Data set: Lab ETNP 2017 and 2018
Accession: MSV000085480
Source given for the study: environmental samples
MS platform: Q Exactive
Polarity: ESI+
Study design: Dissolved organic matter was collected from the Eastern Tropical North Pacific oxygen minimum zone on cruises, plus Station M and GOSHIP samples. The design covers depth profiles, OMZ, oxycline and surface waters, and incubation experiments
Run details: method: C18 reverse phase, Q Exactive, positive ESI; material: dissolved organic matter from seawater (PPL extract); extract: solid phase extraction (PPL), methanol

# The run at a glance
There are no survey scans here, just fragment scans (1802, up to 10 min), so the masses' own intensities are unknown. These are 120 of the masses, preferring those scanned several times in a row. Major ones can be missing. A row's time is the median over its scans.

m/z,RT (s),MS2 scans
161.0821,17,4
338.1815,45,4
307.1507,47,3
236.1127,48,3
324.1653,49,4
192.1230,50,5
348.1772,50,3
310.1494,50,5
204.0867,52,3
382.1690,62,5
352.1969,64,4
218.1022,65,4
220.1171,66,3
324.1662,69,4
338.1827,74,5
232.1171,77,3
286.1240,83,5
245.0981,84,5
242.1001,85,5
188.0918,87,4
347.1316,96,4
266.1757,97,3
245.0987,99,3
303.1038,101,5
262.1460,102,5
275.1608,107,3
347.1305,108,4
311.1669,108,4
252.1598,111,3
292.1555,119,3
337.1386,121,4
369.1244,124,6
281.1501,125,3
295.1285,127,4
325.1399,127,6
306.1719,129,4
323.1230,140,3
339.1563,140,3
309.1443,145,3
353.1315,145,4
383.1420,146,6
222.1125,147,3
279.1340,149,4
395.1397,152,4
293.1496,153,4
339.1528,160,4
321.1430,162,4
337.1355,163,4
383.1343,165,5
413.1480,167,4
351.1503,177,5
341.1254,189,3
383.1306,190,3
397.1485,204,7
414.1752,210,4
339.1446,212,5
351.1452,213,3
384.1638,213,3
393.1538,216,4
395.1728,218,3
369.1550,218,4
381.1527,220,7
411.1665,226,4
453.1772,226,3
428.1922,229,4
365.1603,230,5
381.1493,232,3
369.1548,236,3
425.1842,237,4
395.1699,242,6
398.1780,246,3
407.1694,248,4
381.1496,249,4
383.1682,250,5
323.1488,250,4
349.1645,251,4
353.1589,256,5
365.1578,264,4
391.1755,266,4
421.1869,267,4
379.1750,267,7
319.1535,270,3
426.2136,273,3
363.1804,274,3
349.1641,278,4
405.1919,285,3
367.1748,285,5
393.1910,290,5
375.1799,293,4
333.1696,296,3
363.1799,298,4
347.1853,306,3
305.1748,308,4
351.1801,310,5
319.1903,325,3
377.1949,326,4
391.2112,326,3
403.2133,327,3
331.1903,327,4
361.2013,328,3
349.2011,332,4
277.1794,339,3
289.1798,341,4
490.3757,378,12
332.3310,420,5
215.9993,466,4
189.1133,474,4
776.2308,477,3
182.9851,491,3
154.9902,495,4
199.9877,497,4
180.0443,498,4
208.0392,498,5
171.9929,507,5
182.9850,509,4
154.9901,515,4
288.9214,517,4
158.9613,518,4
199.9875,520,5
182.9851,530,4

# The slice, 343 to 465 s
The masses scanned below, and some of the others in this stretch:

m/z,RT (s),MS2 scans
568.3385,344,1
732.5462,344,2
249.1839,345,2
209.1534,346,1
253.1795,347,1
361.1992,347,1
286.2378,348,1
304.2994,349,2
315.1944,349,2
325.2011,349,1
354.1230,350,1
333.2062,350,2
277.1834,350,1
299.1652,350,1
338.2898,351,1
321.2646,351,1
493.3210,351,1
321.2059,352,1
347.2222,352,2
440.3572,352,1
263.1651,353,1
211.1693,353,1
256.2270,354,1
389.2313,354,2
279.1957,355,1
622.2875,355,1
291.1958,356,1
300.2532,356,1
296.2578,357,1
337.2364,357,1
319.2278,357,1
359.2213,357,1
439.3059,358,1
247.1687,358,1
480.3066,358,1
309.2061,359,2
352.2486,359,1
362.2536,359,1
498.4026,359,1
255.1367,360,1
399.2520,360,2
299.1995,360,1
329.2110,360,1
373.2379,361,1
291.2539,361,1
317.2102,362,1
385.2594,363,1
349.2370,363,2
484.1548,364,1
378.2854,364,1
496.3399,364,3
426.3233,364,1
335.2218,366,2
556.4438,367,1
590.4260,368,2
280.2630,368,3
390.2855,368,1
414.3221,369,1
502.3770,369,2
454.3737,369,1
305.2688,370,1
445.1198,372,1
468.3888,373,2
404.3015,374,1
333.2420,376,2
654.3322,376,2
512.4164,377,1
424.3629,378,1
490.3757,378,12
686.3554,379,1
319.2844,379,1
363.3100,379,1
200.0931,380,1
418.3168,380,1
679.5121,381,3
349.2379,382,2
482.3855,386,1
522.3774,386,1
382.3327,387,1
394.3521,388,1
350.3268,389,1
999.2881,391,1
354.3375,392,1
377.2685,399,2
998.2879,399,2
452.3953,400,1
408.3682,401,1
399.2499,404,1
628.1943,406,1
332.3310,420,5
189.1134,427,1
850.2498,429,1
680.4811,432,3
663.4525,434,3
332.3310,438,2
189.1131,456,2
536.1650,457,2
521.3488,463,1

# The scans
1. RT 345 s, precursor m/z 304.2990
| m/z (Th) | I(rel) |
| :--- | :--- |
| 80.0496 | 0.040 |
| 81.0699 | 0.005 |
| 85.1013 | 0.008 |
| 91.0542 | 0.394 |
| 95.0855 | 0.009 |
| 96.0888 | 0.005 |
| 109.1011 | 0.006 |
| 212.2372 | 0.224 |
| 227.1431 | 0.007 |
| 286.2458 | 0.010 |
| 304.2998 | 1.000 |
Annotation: [M]+ of C21H38N: Benzododecinium, CCCCCCCCCCCC[N+](C)(C)Cc1ccccc1, or an isomer much like it. Class: Benzene and substituted derivatives.
Annotated peaks:
- 80.0496 C5H6N+
- 91.0542 C7H7+
- 212.2372 C14H30N+
- 304.2998 precursor

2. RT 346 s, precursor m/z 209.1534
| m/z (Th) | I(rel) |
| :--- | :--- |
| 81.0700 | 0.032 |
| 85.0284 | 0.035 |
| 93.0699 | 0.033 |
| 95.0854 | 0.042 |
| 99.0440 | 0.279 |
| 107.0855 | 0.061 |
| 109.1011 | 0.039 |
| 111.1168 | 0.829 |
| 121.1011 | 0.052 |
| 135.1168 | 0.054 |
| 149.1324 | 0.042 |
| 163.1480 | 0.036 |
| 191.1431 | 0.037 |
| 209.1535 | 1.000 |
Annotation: Ion formula C13H21O2+; adduct and structure open.
Annotated peaks:
- 85.0284 C4H5O2+
- 93.0699 C7H9+
- 95.0854 C7H11+
- 99.0440 C5H7O2+
- 107.0855 C8H11+
- 109.1011 C8H13+
- 111.1168 C8H15+
- 121.1011 C9H13+
- 135.1168 C10H15+
- 149.1324 C11H17+
- 163.1480 C12H19+
- 191.1431 C13H19O+
- 209.1535 precursor

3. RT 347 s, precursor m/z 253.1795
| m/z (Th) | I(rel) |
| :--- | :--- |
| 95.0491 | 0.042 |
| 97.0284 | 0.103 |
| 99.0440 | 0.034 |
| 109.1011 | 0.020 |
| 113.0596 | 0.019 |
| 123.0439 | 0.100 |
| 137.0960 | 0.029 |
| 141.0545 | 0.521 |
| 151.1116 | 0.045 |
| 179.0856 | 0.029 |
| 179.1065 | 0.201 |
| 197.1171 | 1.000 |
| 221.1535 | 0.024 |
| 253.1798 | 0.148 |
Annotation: Ion C15H25O3+, likely [M+H]+ of C15H24O3; structure open.
Annotated peaks:
- 95.0491 C6H7O+
- 97.0284 C5H5O2+
- 123.0439 C7H7O2+
- 141.0545 C7H9O3+
- 151.1116 C10H15O+
- 179.1065 C11H15O2+
- 197.1171 C11H17O3+
- 253.1798 precursor
Structure candidates for C15H24O3 [M+H]+, most likely first:
- 0.09 5,7-ditert-butyl-8-oxabicyclo[3.2.1]octane-3,6-dione, CC(C)(C)C1C(=O)C2(C(C)(C)C)CC(=O)CC1O2
- 0.04 CC(C)(C)CC(=O)C=CC=CC(=O)OC(C)(C)C (in silico)
- 0.87 not listed

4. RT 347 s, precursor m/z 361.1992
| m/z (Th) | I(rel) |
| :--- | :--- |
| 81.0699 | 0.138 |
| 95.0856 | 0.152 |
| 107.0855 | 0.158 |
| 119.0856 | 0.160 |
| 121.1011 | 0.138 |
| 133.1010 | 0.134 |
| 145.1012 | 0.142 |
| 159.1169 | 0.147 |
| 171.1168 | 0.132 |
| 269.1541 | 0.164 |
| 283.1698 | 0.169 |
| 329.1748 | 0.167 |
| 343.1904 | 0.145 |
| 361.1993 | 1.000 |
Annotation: Ion formula C21H29O5+; adduct and structure open.
Annotated peaks:
- 81.0699 C6H9+
- 95.0856 C7H11+
- 107.0855 C8H11+
- 119.0856 C9H11+
- 121.1011 C9H13+
- 133.1010 C10H13+
- 145.1012 C11H13+
- 159.1169 C12H15+
- 171.1168 C13H15+
- 269.1541 C18H21O2+
- 283.1698 C19H23O2+
- 329.1748 C20H25O4+
- 343.1904 C21H27O4+
- 361.1993 precursor

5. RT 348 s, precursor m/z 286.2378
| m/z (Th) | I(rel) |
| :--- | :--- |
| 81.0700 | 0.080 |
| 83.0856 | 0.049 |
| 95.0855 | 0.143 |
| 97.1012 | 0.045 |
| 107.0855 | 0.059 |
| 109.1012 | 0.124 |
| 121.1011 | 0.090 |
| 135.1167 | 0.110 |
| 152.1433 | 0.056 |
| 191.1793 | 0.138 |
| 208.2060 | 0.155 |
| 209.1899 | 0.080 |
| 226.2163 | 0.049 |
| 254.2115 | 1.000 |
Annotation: Ion C16H32NO3+, likely [M+H]+ of C16H31NO3; structure open.
Annotated peaks:
- 81.0700 C6H9+
- 83.0856 C6H11+
- 95.0855 C7H11+
- 97.1012 C7H13+
- 107.0855 C8H11+
- 109.1012 C8H13+
- 121.1011 C9H13+
- 135.1167 C10H15+
- 152.1433 C10H18N+
- 191.1793 C14H23+
- 208.2060 C14H26N+
- 209.1899 C14H25O+
- 226.2163 C14H28NO+
- 254.2115 C15H28NO2+

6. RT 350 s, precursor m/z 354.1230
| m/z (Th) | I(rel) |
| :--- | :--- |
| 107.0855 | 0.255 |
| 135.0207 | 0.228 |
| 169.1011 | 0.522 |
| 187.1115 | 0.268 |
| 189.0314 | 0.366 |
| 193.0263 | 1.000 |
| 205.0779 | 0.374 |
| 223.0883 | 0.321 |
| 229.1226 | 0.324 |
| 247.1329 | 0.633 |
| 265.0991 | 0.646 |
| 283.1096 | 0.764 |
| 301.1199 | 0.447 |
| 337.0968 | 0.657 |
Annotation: Likely calcium adduct ion: CaC16H23N2O3Na+.

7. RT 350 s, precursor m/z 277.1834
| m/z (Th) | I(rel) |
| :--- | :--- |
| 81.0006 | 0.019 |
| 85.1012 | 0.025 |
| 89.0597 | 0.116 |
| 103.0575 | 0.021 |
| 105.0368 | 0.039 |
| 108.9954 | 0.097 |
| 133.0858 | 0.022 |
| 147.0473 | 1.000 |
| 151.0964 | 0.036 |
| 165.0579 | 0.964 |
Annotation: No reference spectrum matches. Ranked ion formulas (unconfirmed): C14H29O3S+ 0.62. If right, neutral C14H28O3S, [M+H]+. Assuming C14H29O3S+: fragment formulas: 165.0579 C6H13O3S+, 147.0473 C6H11O2S+, 108.9954 C2H5O3S+.

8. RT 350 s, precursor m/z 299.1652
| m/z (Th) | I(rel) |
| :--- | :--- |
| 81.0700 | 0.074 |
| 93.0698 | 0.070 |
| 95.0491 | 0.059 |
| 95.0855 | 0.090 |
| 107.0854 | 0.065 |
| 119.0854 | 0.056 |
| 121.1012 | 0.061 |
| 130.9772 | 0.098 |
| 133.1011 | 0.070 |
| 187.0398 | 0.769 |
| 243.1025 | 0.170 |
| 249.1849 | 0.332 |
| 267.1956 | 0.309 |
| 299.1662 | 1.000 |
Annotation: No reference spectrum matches. No formula scored well. Neutral losses: C4H8 to 243.1025. Fragments with one fitting formula: 133.1011 C10H13+, 121.1012 C9H13+, 119.0854 C9H11+, 107.0854 C8H11+, 95.0855 C7H11+, 95.0491 C6H7O+, 93.0698 C7H9+, 81.0700 C6H9+.

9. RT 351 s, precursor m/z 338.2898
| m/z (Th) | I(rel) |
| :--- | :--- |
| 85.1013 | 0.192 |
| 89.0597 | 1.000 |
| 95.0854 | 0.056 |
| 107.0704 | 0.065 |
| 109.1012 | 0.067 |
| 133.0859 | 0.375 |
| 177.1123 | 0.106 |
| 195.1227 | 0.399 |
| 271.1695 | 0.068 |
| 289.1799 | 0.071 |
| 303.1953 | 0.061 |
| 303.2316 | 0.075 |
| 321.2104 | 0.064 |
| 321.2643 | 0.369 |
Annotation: Ion C17H40NO5+, likely [M+NH4]+ of C17H36O5; structure open. Class: Organooxygen compounds.
Annotated peaks:
- 85.1013 C6H13+
- 95.0854 C7H11+
- 107.0704 C4H11O3+
- 109.1012 C8H13+
- 195.1227 C8H19O5+
- 321.2643 C17H37O5+
Structure candidates for C17H36O5 [M+NH4]+, most likely first:
- 0.34 2-[2-[2-(2-nonoxyethoxy)ethoxy]ethoxy]ethanol, CCCCCCCCCOCCOCCOCCOCCO
- 0.06 2-[2-[2-[2-(7-methyloctoxy)ethoxy]ethoxy]ethoxy]ethanol, CC(C)CCCCCCOCCOCCOCCOCCO
- 0.60 not listed

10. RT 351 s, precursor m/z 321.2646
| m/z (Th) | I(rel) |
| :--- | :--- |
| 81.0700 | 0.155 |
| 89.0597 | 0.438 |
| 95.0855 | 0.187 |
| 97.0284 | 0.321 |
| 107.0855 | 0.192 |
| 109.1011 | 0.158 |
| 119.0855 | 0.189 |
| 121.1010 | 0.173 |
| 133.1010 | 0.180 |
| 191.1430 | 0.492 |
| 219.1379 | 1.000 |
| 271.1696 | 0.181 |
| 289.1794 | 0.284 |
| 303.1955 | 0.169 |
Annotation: Ion C17H37O5+, likely [M+H]+ of C17H36O5; structure open. Class: Organooxygen compounds. This scan alone may not settle the call.
Annotated peaks:
- 81.0700 C6H9+
- 95.0855 C7H11+
- 97.0284 C5H5O2+
- 107.0855 C8H11+
- 109.1011 C8H13+
- 119.0855 C9H11+
- 121.1010 C9H13+
- 133.1010 C10H13+
Structure candidates for C17H36O5 [M+H]+, most likely first:
- 0.16 2-[2-[2-(2-nonoxyethoxy)ethoxy]ethoxy]ethanol, CCCCCCCCCOCCOCCOCCOCCO
- 0.84 not listed

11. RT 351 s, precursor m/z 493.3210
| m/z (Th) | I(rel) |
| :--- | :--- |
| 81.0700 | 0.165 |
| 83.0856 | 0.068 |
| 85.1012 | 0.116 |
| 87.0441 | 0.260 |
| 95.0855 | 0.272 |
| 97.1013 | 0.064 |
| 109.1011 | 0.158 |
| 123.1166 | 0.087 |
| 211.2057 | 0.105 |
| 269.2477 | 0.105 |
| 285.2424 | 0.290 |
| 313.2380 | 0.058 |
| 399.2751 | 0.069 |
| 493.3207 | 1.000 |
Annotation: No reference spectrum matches. Ranked ion formulas (unconfirmed): C25H49O7S+ 0.12. Fragments with one fitting formula: 123.1166 C9H15+, 109.1011 C8H13+, 97.1013 C7H13+, 95.0855 C7H11+, 87.0441 C4H7O2+, 85.1012 C6H13+, 83.0856 C6H11+, 81.0700 C6H9+.

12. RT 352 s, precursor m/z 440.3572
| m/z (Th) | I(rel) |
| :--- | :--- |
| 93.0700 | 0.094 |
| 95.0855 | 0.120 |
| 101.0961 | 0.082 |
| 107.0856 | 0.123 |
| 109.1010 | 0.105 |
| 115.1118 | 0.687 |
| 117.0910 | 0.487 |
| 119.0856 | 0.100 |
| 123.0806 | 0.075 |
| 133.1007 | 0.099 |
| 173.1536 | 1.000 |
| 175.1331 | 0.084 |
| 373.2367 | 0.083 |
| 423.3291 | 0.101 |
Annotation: Ion C22H50NO7+, likely [M+NH4]+ of C22H46O7; structure open. Class: Organooxygen compounds.
Annotated peaks:
- 93.0700 C7H9+
- 95.0855 C7H11+
- 101.0961 C6H13O+
- 107.0856 C8H11+
- 109.1010 C8H13+
- 115.1118 C7H15O+
- 117.0910 C6H13O2+
- 119.0856 C9H11+
- 123.0806 C8H11O+
- 133.1007 C10H13+
- 173.1536 C10H21O2+
- 175.1331 C9H19O3+
Structure candidates for C22H46O7 [M+NH4]+, most likely first:
- 0.24 CCCCOCC(C)OCC(C)OCC(C)OCC(C)OCC(C)OCC(C)O
- 0.07 CCCCOC(C)COC(C)COC(C)COC(C)COC(C)COC(C)CO
- 0.69 not listed

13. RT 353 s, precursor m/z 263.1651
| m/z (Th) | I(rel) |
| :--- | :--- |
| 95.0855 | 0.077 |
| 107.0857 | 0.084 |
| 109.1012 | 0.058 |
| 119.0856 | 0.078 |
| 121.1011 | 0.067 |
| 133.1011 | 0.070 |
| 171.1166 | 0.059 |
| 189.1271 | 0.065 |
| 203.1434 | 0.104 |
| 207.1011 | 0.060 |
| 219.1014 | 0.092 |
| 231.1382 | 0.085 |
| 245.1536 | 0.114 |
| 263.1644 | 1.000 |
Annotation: Ion C16H23O3+, likely [M+H]+ of C16H22O3; structure open.
Annotated peaks:
- 95.0855 C7H11+
- 107.0857 C8H11+
- 109.1012 C8H13+
- 119.0856 C9H11+
- 121.1011 C9H13+
- 133.1011 C10H13+
- 171.1166 C13H15+
- 189.1271 C13H17O+
- 203.1434 C14H19O+
- 207.1011 C12H15O3+
- 219.1014 C13H15O3+
- 231.1382 C15H19O2+
- 245.1536 C16H21O2+
- 263.1644 precursor

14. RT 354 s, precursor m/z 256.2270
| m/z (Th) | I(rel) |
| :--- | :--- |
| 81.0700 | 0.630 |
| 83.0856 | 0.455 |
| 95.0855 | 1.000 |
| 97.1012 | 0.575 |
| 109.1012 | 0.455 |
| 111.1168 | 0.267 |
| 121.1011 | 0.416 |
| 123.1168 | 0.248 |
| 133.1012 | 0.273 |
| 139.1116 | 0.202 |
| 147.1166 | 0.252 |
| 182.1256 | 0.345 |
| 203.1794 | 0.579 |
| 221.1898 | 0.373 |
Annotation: Ion formula C15H30NO2+; adduct and structure open.
Annotated peaks:
- 81.0700 C6H9+
- 83.0856 C6H11+
- 95.0855 C7H11+
- 97.1012 C7H13+
- 109.1012 C8H13+
- 111.1168 C8H15+
- 121.1011 C9H13+
- 123.1168 C9H15+
- 133.1012 C10H13+
- 139.1116 C9H15O+
- 203.1794 C15H23+
- 221.1898 C15H25O+

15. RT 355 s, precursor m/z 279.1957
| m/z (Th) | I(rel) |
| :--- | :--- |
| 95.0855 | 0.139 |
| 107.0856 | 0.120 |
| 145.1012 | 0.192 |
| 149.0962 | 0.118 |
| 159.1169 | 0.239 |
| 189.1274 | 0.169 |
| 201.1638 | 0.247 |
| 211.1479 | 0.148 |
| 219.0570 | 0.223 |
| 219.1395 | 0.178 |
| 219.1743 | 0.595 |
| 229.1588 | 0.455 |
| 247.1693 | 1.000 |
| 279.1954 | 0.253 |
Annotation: Ion formula C17H27O3+; adduct and structure open.
Annotated peaks:
- 95.0855 C7H11+
- 107.0856 C8H11+
- 145.1012 C11H13+
- 149.0962 C10H13O+
- 159.1169 C12H15+
- 189.1274 C13H17O+
- 201.1638 C15H21+
- 211.1479 C16H19+
- 219.1743 C15H23O+
- 229.1588 C16H21O+
- 247.1693 C16H23O2+
- 279.1954 precursor

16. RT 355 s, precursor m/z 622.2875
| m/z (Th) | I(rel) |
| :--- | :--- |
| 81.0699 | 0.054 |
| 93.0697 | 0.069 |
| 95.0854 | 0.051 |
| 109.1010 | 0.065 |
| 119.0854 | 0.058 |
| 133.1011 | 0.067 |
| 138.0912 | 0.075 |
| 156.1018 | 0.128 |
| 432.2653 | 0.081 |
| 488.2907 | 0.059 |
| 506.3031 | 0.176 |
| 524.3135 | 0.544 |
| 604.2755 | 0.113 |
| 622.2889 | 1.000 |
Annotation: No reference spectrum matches. No formula scored well. Neutral losses: H2O to 604.2755. Fragments with one fitting formula: 133.1011 C10H13+, 119.0854 C9H11+, 109.1010 C8H13+, 95.0854 C7H11+, 93.0697 C7H9+, 81.0699 C6H9+.

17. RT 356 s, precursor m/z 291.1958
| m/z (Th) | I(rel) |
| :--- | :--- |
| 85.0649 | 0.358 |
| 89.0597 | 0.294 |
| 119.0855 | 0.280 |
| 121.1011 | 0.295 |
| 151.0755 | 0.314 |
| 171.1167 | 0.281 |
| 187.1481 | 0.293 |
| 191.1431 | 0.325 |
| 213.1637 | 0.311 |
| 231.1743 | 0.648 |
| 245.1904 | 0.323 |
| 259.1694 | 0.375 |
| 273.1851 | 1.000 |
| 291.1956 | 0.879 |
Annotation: Tentative composition C18H27O3+.
Annotated peaks:
- 85.0649 C5H9O+
- 119.0855 C9H11+
- 121.1011 C9H13+
- 151.0755 C9H11O2+
- 171.1167 C13H15+
- 187.1481 C14H19+
- 191.1431 C13H19O+
- 213.1637 C16H21+
- 231.1743 C16H23O+
- 245.1904 C17H25O+
- 259.1694 C17H23O2+
- 273.1851 C18H25O2+
- 291.1956 precursor

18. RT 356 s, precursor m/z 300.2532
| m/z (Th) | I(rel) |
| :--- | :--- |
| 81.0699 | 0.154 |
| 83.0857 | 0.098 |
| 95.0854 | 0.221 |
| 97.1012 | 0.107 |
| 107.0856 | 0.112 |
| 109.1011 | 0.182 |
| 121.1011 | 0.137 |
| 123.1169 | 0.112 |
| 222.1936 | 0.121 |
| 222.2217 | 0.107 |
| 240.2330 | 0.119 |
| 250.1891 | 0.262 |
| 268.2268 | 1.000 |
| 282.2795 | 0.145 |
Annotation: Ion C17H34NO3+, likely [M+H]+ of C17H33NO3; structure open.
Annotated peaks:
- 81.0699 C6H9+
- 83.0857 C6H11+
- 95.0854 C7H11+
- 97.1012 C7H13+
- 107.0856 C8H11+
- 109.1011 C8H13+
- 121.1011 C9H13+
- 123.1169 C9H15+
- 222.2217 C15H28N+
- 240.2330 C15H30NO+
- 268.2268 C16H30NO2+

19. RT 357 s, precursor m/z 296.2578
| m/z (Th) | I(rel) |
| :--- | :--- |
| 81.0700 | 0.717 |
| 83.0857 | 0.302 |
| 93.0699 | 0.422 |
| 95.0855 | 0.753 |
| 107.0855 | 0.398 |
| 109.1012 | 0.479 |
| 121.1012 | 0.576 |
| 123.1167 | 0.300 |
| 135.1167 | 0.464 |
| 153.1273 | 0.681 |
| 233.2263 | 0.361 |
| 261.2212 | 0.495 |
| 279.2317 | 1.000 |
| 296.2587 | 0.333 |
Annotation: Ion formula C18H34NO2+; adduct and structure open.
Annotated peaks:
- 81.0700 C6H9+
- 83.0857 C6H11+
- 93.0699 C7H9+
- 95.0855 C7H11+
- 107.0855 C8H11+
- 109.1012 C8H13+
- 121.1012 C9H13+
- 123.1167 C9H15+
- 135.1167 C10H15+
- 153.1273 C10H17O+
- 233.2263 C17H29+
- 261.2212 C18H29O+
- 279.2317 C18H31O2+
- 296.2587 precursor

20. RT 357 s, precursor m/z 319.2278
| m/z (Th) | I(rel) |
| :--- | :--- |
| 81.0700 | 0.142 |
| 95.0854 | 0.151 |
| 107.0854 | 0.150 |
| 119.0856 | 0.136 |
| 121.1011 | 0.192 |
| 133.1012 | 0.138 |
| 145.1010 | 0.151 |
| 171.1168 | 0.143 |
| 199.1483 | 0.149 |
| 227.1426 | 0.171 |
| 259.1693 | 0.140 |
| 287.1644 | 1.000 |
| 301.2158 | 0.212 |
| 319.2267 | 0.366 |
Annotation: Ion formula C20H31O3+; adduct and structure open.
Annotated peaks:
- 81.0700 C6H9+
- 95.0854 C7H11+
- 107.0854 C8H11+
- 119.0856 C9H11+
- 121.1011 C9H13+
- 133.1012 C10H13+
- 145.1010 C11H13+
- 171.1168 C13H15+
- 199.1483 C15H19+
- 259.1693 C17H23O2+
- 301.2158 C20H29O2+
- 319.2267 precursor

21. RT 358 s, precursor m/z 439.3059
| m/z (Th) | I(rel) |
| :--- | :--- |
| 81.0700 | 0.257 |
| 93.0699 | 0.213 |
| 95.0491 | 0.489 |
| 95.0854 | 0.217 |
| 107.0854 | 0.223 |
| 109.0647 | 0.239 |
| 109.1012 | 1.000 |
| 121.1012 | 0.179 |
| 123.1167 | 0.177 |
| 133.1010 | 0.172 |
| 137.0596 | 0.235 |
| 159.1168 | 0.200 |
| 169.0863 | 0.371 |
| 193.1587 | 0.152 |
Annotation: Ion C25H43O6+, likely [M+H]+ of C25H42O6; structure open.
Annotated peaks:
- 81.0700 C6H9+
- 93.0699 C7H9+
- 95.0491 C6H7O+
- 95.0854 C7H11+
- 107.0854 C8H11+
- 109.0647 C7H9O+
- 109.1012 C8H13+
- 121.1012 C9H13+
- 123.1167 C9H15+
- 133.1010 C10H13+
- 137.0596 C8H9O2+
- 159.1168 C12H15+
- 169.0863 C9H13O3+
- 193.1587 C13H21O+

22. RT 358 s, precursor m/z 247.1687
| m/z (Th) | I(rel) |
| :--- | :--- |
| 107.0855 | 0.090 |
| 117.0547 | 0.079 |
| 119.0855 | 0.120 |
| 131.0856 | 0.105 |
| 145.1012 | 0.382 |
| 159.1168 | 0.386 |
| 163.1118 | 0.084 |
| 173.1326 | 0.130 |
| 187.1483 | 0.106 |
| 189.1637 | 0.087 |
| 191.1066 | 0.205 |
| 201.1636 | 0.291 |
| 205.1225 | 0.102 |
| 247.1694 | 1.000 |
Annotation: Ion formula C16H23O2+; adduct and structure open.
Annotated peaks:
- 107.0855 C8H11+
- 119.0855 C9H11+
- 131.0856 C10H11+
- 145.1012 C11H13+
- 159.1168 C12H15+
- 163.1118 C11H15O+
- 173.1326 C13H17+
- 187.1483 C14H19+
- 189.1637 C14H21+
- 191.1066 C12H15O2+
- 201.1636 C15H21+
- 205.1225 C13H17O2+
- 247.1694 precursor

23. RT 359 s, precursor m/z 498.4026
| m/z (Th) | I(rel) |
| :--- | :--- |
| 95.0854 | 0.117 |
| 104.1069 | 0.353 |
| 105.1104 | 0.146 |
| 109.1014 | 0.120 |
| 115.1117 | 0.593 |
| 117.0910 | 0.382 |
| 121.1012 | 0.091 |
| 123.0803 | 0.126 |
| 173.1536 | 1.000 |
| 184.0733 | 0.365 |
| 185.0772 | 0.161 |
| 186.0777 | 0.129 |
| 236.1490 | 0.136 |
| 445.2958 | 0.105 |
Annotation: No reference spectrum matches. No formula scored well. Fragments with one fitting formula: 121.1012 C9H13+, 117.0910 C6H13O2+, 115.1117 C7H15O+, 109.1014 C8H13+, 104.1069 C5H14NO+, 95.0854 C7H11+.

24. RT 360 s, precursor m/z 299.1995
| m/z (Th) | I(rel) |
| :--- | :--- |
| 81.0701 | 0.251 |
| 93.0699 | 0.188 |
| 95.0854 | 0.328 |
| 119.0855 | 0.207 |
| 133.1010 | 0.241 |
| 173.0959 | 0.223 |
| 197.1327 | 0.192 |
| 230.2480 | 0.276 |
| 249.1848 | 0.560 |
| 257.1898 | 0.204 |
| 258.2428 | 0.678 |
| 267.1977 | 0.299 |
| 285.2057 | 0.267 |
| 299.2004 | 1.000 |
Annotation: Ion formula C20H27O2+; adduct and structure open.
Annotated peaks:
- 81.0701 C6H9+
- 93.0699 C7H9+
- 95.0854 C7H11+
- 119.0855 C9H11+
- 133.1010 C10H13+
- 173.0959 C12H13O+
- 197.1327 C15H17+
- 249.1848 C16H25O2+
- 257.1898 C18H25O+
- 299.2004 precursor

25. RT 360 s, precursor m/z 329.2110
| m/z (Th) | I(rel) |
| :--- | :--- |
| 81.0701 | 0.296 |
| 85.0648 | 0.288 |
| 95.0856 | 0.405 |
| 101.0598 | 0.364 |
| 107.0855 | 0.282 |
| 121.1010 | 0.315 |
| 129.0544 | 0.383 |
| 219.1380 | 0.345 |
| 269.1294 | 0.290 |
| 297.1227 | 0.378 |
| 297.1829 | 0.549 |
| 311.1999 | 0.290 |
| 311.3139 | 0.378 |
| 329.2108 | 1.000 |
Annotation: Ion formula C21H29O3+; adduct and structure open.
Annotated peaks:
- 81.0701 C6H9+
- 85.0648 C5H9O+
- 95.0856 C7H11+
- 101.0598 C5H9O2+
- 107.0855 C8H11+
- 121.1010 C9H13+
- 129.0544 C6H9O3+
- 219.1380 C14H19O2+
- 311.1999 C21H27O2+
- 329.2108 precursor

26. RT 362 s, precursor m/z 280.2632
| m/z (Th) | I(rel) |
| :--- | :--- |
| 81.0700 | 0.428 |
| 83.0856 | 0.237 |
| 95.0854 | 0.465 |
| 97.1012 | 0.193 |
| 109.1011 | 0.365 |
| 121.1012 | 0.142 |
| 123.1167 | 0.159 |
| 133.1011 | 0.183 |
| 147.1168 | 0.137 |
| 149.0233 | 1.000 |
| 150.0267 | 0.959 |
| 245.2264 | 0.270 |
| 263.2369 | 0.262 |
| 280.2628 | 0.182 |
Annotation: Tentative composition C18H34NO+.
Annotated peaks:
- 81.0700 C6H9+
- 83.0856 C6H11+
- 95.0854 C7H11+
- 97.1012 C7H13+
- 109.1011 C8H13+
- 121.1012 C9H13+
- 123.1167 C9H15+
- 133.1011 C10H13+
- 147.1168 C11H15+
- 245.2264 C18H29+
- 263.2369 C18H31O+
- 280.2628 precursor

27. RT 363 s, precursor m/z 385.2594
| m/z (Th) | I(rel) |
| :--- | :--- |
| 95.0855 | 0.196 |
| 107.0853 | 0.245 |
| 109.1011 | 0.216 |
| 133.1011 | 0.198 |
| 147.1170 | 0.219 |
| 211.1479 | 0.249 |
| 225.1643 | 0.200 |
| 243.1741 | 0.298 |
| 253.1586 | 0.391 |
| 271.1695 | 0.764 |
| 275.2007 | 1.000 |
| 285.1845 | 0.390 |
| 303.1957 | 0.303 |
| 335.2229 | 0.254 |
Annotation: Tentative composition C21H37O6+. Another ion of the same compound would help confirm this.
Annotated peaks:
- 95.0855 C7H11+
- 107.0853 C8H11+
- 109.1011 C8H13+
- 133.1011 C10H13+
- 147.1170 C11H15+
- 211.1479 C16H19+
- 253.1586 C18H21O+
- 271.1695 C18H23O2+
- 275.2007 C18H27O2+
- 285.1845 C19H25O2+
- 303.1957 C19H27O3+
- 335.2229 C20H31O4+

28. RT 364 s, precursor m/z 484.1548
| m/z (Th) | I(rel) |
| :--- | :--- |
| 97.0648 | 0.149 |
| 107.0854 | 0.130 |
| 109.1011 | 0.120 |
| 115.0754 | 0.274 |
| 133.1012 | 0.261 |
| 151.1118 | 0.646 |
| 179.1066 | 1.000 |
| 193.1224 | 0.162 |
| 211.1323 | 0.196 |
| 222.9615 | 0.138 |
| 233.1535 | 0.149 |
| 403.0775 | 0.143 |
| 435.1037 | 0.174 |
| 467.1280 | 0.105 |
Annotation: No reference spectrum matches. No formula scored well. Neutral losses: NH3 to 467.1280. Fragments with one fitting formula: 151.1118 C10H15O+, 133.1012 C10H13+, 115.0754 C6H11O2+, 109.1011 C8H13+, 107.0854 C8H11+, 97.0648 C6H9O+.

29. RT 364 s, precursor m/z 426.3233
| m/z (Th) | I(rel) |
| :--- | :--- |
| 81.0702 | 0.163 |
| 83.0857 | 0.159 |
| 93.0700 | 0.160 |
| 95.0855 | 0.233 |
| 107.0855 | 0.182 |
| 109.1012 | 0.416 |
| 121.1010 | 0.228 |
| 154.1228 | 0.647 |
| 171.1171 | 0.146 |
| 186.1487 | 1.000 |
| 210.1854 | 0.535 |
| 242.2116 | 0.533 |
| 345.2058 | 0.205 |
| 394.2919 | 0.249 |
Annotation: Tentative composition C24H44NO5+. This scan alone may not settle the call.
Annotated peaks:
- 81.0702 C6H9+
- 83.0857 C6H11+
- 93.0700 C7H9+
- 95.0855 C7H11+
- 107.0855 C8H11+
- 109.1012 C8H13+
- 121.1010 C9H13+
- 154.1228 C9H16NO+
- 171.1171 C13H15+
- 186.1487 C10H20NO2+
- 210.1854 C13H24NO+
- 242.2116 C14H28NO2+

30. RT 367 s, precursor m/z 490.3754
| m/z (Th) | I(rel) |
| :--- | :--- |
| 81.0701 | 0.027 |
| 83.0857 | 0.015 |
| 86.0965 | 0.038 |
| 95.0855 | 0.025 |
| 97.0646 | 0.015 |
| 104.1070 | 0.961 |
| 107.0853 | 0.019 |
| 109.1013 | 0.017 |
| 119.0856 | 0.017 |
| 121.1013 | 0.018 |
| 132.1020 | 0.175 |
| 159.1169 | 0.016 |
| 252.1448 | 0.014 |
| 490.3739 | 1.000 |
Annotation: [M+H]+ of C26H51NO7; probably LDGCC 16:0, CCCCCCCCCCCCCCCC(=O)OCC(O)COC(OCC[N+](C)(C)C)C(=O)[O-] or a near isomer.
Annotated peaks:
- 104.1070 C5H14NO+
- 132.1020 C6H14NO2+
- 490.3739 precursor

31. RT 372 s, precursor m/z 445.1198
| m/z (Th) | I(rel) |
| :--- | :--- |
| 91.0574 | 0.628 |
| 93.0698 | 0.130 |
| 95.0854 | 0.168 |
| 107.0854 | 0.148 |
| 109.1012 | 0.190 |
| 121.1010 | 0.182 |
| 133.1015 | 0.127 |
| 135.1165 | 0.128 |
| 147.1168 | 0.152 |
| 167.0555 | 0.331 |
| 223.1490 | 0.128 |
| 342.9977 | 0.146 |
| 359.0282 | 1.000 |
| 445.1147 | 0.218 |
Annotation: Tentative composition C20H26KN2O5S+.
Annotated peaks:
- 91.0574 C4H11S+
- 93.0698 C7H9+
- 95.0854 C7H11+
- 107.0854 C8H11+
- 109.1012 C8H13+
- 121.1010 C9H13+
- 133.1015 C10H13+
- 135.1165 C10H15+
- 147.1168 C11H15+
- 223.1490 C17H19+
- 445.1147 precursor

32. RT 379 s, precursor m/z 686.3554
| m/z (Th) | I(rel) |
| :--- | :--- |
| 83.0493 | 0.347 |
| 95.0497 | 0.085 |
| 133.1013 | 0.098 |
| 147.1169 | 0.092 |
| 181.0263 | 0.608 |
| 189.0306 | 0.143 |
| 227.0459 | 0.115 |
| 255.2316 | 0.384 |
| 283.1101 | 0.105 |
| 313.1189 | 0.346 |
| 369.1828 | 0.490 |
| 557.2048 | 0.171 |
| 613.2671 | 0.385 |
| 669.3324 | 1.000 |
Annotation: Ion C34H58NO9P2+, likely [M+NH4]+ of C34H54O9P2; structure open.
Annotated peaks:
- 83.0493 C5H7O+
- 95.0497 C6H7O+
- 133.1013 C10H13+
- 147.1169 C11H15+
- 181.0263 C5H10O5P+
- 189.0306 C7H10O4P+
- 227.0459 C10H12O4P+
- 255.2316 C16H31O2+
- 283.1101 C14H20O4P+
- 313.1189 C15H22O5P+
- 369.1828 C19H30O5P+
- 557.2048 C26H39O9P2+
- 613.2671 C30H47O9P2+
- 669.3324 C34H55O9P2+

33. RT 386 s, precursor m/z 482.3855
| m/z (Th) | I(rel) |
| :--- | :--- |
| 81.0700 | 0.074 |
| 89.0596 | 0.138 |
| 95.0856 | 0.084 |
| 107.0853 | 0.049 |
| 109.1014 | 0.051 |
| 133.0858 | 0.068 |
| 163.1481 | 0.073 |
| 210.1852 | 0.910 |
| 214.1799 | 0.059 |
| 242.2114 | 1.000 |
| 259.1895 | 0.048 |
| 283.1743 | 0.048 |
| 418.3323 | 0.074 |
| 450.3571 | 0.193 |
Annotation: Ion C28H52NO5+, likely [M+H]+ of C28H51NO5; structure open.
Annotated peaks:
- 81.0700 C6H9+
- 95.0856 C7H11+
- 107.0853 C8H11+
- 109.1014 C8H13+
- 163.1481 C12H19+
- 210.1852 C13H24NO+
- 214.1799 C12H24NO2+
- 242.2114 C14H28NO2+
- 259.1895 C14H27O4+
- 418.3323 C26H44NO3+
- 450.3571 C27H48NO4+

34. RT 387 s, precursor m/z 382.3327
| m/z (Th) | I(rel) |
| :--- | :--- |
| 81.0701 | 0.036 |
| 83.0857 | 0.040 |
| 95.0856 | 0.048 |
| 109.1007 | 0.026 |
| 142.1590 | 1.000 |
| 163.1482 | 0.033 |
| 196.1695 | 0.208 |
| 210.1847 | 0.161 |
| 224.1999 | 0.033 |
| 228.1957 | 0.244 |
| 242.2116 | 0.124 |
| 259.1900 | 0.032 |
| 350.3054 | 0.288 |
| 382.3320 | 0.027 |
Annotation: Tentative composition C23H44NO3+. This scan alone may not settle the call.
Annotated peaks:
- 83.0857 C6H11+
- 95.0856 C7H11+
- 142.1590 C9H20N+
- 196.1695 C12H22NO+
- 210.1847 C13H24NO+
- 228.1957 C13H26NO2+
- 242.2116 C14H28NO2+
- 350.3054 C22H40NO2+
- 382.3320 precursor

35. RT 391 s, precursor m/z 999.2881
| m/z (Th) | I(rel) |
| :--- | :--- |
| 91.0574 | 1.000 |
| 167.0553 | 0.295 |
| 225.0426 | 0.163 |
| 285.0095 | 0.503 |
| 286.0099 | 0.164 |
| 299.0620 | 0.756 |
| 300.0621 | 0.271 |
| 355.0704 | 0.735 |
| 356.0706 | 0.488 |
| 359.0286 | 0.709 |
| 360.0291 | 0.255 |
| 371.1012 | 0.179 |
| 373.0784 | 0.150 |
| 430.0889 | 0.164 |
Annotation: Likely siloxane background ion.

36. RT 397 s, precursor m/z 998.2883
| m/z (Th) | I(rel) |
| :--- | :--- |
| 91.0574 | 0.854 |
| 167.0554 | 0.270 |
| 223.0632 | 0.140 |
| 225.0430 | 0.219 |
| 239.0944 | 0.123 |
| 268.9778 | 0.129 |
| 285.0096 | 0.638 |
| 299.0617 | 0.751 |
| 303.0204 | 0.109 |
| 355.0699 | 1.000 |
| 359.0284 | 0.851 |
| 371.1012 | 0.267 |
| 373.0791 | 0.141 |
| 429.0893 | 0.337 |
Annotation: Likely siloxane background ion.

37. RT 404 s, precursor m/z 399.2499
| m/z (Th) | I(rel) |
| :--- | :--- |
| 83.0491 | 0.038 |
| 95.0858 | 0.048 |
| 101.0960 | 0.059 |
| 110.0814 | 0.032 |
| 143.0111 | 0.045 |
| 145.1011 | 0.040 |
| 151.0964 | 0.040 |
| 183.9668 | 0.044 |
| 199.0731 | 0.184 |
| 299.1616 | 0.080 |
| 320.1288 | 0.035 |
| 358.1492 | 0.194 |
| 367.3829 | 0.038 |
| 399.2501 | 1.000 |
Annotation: Ion C23H36NaO4+, likely [M+Na]+ of C23H36O4; structure open. Another ion of the same compound would help confirm this.
Annotated peaks:
- 83.0491 C5H7O+
- 95.0858 C7H11+
- 101.0960 C6H13O+
- 143.0111 C7H4NaO2+
- 145.1011 C11H13+
- 151.0964 C6H15O4+
- 199.0731 C11H12NaO2+
- 299.1616 C17H24NaO3+
- 399.2501 precursor

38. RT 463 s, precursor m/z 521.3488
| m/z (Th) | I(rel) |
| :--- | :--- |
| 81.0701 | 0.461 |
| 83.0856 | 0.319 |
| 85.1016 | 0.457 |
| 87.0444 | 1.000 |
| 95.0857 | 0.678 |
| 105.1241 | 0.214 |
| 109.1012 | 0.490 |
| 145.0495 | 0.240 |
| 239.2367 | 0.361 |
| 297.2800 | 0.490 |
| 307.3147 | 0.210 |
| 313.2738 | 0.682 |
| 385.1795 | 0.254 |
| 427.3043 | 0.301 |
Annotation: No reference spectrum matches. Ranked ion formulas (unconfirmed): C30H49O7+ 0.25. Fragments with one fitting formula: 109.1012 C8H13+, 95.0857 C7H11+, 87.0444 C4H7O2+, 85.1016 C6H13+, 83.0856 C6H11+, 81.0701 C6H9+.

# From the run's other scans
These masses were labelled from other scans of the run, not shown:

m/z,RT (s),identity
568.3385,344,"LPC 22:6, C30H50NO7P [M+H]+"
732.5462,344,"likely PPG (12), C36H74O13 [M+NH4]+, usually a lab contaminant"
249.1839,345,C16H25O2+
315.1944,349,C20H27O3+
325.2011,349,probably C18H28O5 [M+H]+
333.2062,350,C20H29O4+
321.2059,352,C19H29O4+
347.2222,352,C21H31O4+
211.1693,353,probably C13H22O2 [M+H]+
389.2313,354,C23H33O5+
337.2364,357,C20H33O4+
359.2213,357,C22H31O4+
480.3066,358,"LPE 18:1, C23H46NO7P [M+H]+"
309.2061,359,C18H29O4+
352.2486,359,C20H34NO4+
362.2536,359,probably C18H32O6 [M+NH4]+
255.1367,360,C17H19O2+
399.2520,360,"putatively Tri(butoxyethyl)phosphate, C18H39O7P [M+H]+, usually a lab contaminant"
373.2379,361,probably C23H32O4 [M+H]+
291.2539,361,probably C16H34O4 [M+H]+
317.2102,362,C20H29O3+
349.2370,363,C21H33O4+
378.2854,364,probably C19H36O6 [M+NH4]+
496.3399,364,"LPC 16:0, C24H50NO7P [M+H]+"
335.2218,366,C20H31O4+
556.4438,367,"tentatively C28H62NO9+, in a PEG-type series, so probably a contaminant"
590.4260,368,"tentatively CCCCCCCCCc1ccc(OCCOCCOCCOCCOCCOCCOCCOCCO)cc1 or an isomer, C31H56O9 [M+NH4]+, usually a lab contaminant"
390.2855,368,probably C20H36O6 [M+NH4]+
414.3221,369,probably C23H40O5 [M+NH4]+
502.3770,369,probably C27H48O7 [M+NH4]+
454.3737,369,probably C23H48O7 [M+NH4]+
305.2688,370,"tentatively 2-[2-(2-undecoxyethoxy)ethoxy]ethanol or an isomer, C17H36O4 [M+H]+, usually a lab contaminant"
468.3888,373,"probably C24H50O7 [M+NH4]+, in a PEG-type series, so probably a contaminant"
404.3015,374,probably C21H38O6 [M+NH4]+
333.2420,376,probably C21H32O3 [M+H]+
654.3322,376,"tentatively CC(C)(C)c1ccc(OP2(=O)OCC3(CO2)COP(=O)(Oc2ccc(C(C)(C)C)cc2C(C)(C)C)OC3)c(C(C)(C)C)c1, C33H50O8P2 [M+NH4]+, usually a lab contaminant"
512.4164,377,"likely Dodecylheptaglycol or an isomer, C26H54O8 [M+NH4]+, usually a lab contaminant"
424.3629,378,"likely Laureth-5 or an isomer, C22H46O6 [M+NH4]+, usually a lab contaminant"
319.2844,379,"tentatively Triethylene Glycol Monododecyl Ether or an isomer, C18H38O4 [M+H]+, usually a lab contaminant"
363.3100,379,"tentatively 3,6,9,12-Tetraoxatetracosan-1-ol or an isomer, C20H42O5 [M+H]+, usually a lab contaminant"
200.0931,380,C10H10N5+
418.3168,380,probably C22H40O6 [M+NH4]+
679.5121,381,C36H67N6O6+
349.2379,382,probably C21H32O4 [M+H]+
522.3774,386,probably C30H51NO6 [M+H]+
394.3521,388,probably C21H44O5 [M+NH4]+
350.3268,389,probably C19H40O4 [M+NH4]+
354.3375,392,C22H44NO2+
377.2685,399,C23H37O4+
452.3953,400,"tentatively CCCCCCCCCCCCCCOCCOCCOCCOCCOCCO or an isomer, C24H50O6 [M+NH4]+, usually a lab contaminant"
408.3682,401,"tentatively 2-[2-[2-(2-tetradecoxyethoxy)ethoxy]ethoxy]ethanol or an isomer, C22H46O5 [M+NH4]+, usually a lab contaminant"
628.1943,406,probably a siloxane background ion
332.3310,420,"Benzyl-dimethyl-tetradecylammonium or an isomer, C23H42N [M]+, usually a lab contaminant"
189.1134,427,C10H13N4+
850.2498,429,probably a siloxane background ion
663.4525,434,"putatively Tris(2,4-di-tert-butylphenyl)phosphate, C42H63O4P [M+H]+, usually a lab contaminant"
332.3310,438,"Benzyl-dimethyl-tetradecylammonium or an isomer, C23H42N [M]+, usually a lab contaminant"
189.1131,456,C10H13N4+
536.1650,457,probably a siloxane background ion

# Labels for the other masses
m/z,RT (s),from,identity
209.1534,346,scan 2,C13H21O2+
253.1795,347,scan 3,probably C15H24O3 [M+H]+
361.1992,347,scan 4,C21H29O5+
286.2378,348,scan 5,probably C16H31NO3 [M+H]+
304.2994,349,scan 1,"Benzododecinium or an isomer, C21H38N [M]+, usually a lab contaminant"
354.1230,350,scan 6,probably a calcium adduct ion
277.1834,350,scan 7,unassigned
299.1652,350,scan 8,unassigned
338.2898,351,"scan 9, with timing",probably [M+NH4]+ of the molecule that gives 321.2646 (C17H36O5)
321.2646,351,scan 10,probably C17H36O5 [M+H]+
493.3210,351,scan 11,unassigned
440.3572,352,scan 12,probably C22H46O7 [M+NH4]+
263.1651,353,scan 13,probably C16H22O3 [M+H]+
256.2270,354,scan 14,C15H30NO2+
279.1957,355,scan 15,C17H27O3+
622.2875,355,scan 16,unassigned
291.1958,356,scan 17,tentatively C18H27O3+
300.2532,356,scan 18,probably C17H33NO3 [M+H]+
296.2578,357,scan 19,C18H34NO2+
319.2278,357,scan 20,C20H31O3+
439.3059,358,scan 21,probably C25H42O6 [M+H]+
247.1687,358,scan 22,C16H23O2+
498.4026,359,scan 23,unassigned
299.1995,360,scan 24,C20H27O2+
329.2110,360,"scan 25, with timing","C21H29O3+, though it may just be [M+K]+ of the molecule that gives 291.2539 (C16H34O4)"
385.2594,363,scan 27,tentatively C21H37O6+
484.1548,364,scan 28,unassigned
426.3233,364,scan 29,tentatively C24H44NO5+
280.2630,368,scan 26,tentatively C18H34NO+
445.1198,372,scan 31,tentatively C20H26KN2O5S+
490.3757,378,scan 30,"likely LDGCC 16:0 or an isomer, C26H51NO7 [M+H]+"
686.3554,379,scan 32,probably C34H54O9P2 [M+NH4]+
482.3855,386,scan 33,probably C28H51NO5 [M+H]+
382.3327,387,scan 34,tentatively C23H44NO3+
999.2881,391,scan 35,probably a siloxane background ion
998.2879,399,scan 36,probably a siloxane background ion
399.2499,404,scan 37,probably C23H36O4 [M+Na]+
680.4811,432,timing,"probably [M+NH4]+ of the molecule that gives 663.4525 (putatively Tris(2,4-di-tert-butylphenyl)phosphate), usually a lab contaminant"
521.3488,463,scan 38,unassigned

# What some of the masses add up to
- At 351 s, 2 masses probably come from one molecule, C17H36O5: 321.2646 [M+H]+ and 338.2898 [M+NH4]+.
- At 434 s, 2 masses probably come from one molecule, putatively Tris(2,4-di-tert-butylphenyl)phosphate (C42H63O4P), usually a lab contaminant: 663.4525 [M+H]+ and 680.4811 [M+NH4]+.